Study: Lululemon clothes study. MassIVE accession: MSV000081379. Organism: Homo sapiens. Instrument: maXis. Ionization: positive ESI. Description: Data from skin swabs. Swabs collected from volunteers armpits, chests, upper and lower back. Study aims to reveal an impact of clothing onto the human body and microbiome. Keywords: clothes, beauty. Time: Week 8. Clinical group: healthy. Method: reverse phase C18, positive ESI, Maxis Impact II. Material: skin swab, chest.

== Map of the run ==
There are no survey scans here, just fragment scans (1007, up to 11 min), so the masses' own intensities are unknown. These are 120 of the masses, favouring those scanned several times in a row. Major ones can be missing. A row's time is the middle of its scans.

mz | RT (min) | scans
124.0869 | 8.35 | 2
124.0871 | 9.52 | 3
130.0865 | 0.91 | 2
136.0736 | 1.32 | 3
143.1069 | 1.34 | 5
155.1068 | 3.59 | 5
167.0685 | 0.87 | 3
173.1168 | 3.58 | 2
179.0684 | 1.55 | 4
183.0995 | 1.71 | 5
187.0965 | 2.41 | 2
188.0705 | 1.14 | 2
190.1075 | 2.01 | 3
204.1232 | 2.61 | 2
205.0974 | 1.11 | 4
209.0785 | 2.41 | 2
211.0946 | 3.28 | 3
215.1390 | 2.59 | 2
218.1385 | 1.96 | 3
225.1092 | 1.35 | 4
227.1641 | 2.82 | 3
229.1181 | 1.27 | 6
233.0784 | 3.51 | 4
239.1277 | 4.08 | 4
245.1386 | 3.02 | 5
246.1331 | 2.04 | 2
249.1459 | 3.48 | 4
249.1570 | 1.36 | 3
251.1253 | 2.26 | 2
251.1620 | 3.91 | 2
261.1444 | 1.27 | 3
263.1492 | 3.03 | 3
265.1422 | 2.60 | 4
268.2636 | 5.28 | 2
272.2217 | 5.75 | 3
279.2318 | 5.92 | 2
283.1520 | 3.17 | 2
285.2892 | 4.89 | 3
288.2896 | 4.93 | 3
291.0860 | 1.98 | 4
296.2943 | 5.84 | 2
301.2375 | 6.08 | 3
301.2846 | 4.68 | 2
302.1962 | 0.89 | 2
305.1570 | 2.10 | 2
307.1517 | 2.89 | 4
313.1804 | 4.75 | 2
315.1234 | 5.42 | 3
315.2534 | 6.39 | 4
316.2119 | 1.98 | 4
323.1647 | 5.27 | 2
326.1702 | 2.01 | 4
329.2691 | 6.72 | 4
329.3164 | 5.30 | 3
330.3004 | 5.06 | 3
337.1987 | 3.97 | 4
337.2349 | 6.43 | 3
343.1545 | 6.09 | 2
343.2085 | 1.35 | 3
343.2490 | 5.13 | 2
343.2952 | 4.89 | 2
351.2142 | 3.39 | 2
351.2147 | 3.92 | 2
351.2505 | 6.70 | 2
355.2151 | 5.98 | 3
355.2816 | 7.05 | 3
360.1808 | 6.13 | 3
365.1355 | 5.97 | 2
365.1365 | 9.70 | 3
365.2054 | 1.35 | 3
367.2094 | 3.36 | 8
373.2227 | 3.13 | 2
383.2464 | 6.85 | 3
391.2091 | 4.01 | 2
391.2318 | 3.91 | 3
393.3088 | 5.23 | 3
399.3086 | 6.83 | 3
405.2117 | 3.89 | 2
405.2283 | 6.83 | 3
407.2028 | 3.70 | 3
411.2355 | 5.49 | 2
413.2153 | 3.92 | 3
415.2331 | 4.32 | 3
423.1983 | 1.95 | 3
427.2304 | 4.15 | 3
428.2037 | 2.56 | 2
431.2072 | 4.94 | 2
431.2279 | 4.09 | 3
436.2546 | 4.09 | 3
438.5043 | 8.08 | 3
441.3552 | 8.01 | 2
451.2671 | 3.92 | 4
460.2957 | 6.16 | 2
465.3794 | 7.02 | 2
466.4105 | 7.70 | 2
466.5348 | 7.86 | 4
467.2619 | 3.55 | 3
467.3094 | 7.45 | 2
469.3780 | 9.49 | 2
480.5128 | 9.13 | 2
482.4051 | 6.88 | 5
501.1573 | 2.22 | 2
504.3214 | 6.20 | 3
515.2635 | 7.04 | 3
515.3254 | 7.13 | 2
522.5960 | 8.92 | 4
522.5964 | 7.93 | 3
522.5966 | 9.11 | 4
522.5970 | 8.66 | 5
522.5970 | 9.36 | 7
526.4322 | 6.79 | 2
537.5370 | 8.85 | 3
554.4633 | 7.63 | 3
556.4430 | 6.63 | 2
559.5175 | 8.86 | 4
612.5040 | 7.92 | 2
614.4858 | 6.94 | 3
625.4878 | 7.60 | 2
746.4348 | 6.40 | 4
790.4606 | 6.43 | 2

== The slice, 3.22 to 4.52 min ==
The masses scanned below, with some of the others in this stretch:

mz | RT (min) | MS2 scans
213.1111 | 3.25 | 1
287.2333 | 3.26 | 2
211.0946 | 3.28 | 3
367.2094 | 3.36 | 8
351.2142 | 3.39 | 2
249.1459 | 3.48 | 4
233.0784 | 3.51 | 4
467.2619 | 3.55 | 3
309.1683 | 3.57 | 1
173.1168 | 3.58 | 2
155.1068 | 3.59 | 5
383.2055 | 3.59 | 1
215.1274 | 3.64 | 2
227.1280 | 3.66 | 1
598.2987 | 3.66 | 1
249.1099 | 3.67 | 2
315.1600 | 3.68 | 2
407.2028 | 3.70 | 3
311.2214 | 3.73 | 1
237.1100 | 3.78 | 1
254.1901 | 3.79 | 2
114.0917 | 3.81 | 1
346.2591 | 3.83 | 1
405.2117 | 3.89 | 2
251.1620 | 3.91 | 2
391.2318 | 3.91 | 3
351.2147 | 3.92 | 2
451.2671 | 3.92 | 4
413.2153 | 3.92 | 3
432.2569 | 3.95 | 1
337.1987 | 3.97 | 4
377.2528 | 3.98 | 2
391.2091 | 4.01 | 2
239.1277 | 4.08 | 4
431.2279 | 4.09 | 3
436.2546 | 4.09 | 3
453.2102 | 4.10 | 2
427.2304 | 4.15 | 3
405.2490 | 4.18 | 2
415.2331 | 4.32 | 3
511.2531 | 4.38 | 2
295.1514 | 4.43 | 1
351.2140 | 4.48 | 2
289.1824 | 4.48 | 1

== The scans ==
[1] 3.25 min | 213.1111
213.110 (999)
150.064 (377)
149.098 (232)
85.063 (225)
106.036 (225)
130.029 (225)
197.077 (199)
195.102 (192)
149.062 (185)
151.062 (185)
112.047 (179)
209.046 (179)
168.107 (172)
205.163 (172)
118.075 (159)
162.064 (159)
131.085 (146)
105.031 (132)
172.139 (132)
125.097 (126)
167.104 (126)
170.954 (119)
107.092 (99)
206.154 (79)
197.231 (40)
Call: Mass differences fit H2O to 195.102, CH2O2 to 167.104.

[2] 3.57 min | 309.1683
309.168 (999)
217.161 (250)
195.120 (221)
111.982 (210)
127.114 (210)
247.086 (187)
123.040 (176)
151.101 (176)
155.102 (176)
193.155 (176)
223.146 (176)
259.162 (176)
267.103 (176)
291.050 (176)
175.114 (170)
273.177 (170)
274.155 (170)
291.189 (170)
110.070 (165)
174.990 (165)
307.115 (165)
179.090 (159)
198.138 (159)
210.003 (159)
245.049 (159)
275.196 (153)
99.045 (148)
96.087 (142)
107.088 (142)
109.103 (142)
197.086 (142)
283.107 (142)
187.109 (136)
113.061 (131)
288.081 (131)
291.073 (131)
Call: Tentative composition C17H25O5+. The call may need more than this one scan. Much of the strong signal is not assigned to this ion.

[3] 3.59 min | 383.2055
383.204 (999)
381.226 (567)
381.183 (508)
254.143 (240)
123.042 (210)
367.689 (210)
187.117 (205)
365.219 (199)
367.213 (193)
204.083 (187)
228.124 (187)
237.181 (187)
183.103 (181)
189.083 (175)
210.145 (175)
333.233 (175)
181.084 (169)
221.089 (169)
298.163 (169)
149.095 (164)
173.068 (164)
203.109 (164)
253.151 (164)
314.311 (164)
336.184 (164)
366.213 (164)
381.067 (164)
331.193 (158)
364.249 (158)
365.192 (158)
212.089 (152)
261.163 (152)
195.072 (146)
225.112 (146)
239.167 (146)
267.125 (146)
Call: Unknown.

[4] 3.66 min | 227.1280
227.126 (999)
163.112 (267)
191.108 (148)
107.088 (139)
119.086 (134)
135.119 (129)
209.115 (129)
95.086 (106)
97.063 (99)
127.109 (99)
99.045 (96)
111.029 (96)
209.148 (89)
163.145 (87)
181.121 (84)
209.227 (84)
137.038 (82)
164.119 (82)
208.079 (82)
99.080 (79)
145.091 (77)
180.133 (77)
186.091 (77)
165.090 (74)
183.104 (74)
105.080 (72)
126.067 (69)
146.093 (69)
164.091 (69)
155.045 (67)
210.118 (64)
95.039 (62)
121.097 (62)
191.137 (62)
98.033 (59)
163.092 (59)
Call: The ion is C12H19O4+.

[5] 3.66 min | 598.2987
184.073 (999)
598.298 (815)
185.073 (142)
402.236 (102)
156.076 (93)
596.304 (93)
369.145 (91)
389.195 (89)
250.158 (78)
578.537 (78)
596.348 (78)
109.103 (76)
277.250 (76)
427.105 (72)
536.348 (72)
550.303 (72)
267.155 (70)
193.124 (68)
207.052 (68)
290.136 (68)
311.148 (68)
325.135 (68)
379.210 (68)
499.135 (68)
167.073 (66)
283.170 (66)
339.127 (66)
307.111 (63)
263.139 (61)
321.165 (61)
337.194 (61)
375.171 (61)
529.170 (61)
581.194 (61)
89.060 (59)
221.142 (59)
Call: Small ions: 109.103 C8H13+, 89.060 C4H9O2+.

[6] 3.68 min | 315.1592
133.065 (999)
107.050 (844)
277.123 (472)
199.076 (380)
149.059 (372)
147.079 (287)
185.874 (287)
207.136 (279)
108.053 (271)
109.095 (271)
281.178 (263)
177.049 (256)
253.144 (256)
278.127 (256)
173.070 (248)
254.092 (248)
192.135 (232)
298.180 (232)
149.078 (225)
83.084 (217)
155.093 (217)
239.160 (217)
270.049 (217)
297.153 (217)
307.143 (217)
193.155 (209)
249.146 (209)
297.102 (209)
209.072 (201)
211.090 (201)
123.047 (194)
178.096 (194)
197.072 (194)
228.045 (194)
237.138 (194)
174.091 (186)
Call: C19H23O4+; most likely C19H22O4 as [M+H]+. No structure assigned. Much of the strong signal is not assigned to this ion.

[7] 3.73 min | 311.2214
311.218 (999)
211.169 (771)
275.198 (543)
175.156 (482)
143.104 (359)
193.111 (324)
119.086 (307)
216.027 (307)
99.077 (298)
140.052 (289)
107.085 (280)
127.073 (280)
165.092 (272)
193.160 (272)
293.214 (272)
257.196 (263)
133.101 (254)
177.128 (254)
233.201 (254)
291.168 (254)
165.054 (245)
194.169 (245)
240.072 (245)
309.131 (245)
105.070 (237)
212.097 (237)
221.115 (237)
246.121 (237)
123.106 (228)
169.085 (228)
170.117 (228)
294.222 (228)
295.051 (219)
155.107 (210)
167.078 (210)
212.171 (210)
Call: Mass differences fit 2 H2O to 275.198. Small ions: 119.086 C9H11+.

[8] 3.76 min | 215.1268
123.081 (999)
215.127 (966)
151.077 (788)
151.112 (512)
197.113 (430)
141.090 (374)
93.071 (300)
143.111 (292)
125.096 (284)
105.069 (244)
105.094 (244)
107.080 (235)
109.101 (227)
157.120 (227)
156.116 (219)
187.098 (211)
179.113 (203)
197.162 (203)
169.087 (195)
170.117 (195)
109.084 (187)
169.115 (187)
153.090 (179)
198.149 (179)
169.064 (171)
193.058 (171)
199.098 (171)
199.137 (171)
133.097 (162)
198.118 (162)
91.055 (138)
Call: Tentative composition C11H19O4+. (p = 0.86).
Annotated peaks:
m/z 91.055 C7H7+
m/z 93.071 C7H9+
m/z 105.069 C8H9+
m/z 109.101 C8H13+
m/z 123.081 C8H11O+ (C3H8O3 lost)
m/z 125.096 C8H13O+ (C3H6O3 lost)
m/z 141.090 C8H13O2+ (C3H6O2 lost)
m/z 151.077 C9H11O2+
m/z 151.112 C10H15O+ (CH2O2 + H2O lost)
m/z 153.090 C9H13O2+ (C2H6O2 lost)
m/z 169.087 C9H13O3+ (C2H6O lost)
m/z 187.098 C9H15O4+ (C2H4 lost)
m/z 199.098 C10H15O4+ (CH4 lost)
m/z 215.127 C11H19O4+ (precursor)

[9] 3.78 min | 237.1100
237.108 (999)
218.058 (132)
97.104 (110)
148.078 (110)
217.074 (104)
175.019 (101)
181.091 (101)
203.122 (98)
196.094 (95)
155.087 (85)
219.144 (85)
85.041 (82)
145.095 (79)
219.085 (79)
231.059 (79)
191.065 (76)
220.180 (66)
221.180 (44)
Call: The ion is C11H18NaO4+. Another ion of the same compound would help confirm this.

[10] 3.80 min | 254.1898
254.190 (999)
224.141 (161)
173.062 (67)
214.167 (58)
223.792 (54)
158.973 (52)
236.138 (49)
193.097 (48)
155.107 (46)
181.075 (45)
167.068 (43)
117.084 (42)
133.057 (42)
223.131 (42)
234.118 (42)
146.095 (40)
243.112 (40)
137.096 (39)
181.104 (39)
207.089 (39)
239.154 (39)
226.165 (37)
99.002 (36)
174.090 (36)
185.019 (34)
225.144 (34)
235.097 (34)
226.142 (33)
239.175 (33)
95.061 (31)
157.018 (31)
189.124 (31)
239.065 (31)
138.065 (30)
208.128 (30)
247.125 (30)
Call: Tentative composition C18H24N+. A better scan would help confirm this.

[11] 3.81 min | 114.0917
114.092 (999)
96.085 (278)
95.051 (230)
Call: The ion is C6H12NO+. A better scan would help confirm this.

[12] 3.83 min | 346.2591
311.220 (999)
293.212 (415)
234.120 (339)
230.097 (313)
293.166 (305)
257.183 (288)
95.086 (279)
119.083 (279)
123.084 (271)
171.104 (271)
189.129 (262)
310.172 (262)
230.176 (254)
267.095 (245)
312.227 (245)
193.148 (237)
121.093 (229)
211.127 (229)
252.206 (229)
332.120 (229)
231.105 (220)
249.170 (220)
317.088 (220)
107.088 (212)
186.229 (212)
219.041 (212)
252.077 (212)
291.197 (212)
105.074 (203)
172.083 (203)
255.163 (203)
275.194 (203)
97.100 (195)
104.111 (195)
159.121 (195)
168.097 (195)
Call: The ion is C18H36NO5+. A better scan would help confirm this. Much of the strong signal is not assigned to this ion.

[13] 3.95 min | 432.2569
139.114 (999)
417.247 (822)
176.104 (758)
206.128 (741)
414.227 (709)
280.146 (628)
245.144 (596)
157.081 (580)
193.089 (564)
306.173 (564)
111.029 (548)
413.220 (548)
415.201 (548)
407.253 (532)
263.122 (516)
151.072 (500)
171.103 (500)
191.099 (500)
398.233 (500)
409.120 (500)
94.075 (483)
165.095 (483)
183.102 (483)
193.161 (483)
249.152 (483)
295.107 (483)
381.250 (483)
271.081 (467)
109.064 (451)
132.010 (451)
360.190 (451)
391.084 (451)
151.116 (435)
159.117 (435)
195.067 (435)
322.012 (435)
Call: The ion is C21H38NO8+. Another ion of the same compound would help confirm this.

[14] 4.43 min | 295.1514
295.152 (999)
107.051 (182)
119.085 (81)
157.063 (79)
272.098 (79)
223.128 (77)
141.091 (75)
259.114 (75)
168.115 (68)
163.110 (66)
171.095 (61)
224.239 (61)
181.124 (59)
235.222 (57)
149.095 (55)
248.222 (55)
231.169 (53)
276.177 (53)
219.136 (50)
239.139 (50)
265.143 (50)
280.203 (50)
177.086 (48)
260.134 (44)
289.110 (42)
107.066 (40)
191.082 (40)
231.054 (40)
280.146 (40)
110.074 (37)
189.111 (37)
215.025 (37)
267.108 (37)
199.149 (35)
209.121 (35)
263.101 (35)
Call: Mass differences fit CH2O to 265.143, C5H8O4 to 163.110, C6H10O4 to 149.095.

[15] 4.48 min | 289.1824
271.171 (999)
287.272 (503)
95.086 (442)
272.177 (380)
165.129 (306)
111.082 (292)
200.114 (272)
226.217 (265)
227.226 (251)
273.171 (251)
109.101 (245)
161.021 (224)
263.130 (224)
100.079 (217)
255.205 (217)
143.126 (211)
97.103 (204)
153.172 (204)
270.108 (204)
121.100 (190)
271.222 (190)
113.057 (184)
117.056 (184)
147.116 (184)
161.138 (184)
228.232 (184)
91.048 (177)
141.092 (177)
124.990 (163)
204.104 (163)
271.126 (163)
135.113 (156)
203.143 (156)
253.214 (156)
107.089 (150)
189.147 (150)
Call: Tentative composition C18H25O3+. A better scan would help confirm this. Much of the strong signal is not assigned to this ion.

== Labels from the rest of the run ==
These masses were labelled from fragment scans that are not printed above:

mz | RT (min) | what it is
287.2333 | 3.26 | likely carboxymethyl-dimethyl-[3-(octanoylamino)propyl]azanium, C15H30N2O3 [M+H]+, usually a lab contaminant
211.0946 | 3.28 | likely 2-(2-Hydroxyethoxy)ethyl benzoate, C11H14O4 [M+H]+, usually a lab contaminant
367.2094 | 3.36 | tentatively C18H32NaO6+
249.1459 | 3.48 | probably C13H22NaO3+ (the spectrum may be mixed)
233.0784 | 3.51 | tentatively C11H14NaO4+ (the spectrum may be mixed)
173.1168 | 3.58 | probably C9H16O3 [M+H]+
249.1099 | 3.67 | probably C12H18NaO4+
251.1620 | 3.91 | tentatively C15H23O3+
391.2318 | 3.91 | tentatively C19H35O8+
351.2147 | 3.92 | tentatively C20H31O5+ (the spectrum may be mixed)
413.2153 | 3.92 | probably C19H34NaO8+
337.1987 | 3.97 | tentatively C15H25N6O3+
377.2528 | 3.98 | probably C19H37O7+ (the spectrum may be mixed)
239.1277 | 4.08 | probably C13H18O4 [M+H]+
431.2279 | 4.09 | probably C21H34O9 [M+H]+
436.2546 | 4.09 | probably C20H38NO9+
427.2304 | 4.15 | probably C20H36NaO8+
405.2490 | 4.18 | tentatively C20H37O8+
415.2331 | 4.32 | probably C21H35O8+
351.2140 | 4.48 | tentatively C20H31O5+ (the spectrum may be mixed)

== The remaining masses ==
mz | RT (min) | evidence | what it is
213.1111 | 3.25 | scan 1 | unknown
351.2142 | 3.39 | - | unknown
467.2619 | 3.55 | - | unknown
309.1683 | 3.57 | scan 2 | tentatively C17H25O5+ (the spectrum may be mixed)
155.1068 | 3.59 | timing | probably [M+H-H2O]+ of the molecule that gives 173.1168 (C9H16O3)
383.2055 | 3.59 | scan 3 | unknown
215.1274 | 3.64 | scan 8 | tentatively C11H19O4+
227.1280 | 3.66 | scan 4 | probably C12H19O4+
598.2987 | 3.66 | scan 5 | unknown
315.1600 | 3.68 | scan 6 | probably C19H22O4 [M+H]+ (the spectrum may be mixed)
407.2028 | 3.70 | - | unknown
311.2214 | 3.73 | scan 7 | unknown
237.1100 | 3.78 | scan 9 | probably C11H18NaO4+
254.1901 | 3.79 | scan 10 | tentatively C18H24N+
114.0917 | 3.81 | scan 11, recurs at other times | probably C6H12NO+ (perhaps background, or a peak's tail)
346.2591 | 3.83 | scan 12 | probably C18H36NO5+ (the spectrum may be mixed)
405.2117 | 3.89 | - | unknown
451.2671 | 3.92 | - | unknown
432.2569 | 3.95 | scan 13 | probably C21H38NO8+
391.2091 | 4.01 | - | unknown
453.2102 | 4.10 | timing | probably [M+Na]+ of the molecule that gives 431.2279 (C21H34O9)
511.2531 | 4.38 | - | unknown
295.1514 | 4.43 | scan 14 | unknown
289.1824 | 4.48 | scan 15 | tentatively C18H25O3+ (the spectrum may be mixed)

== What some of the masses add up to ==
- At 3.58 min, 2 masses probably come from one molecule, C9H16O3: 173.1168 [M+H]+ and 155.1068 [M+H-H2O]+.
- At 4.09 min, 2 masses probably come from one molecule, C21H34O9: 431.2279 [M+H]+ and 453.2102 [M+Na]+.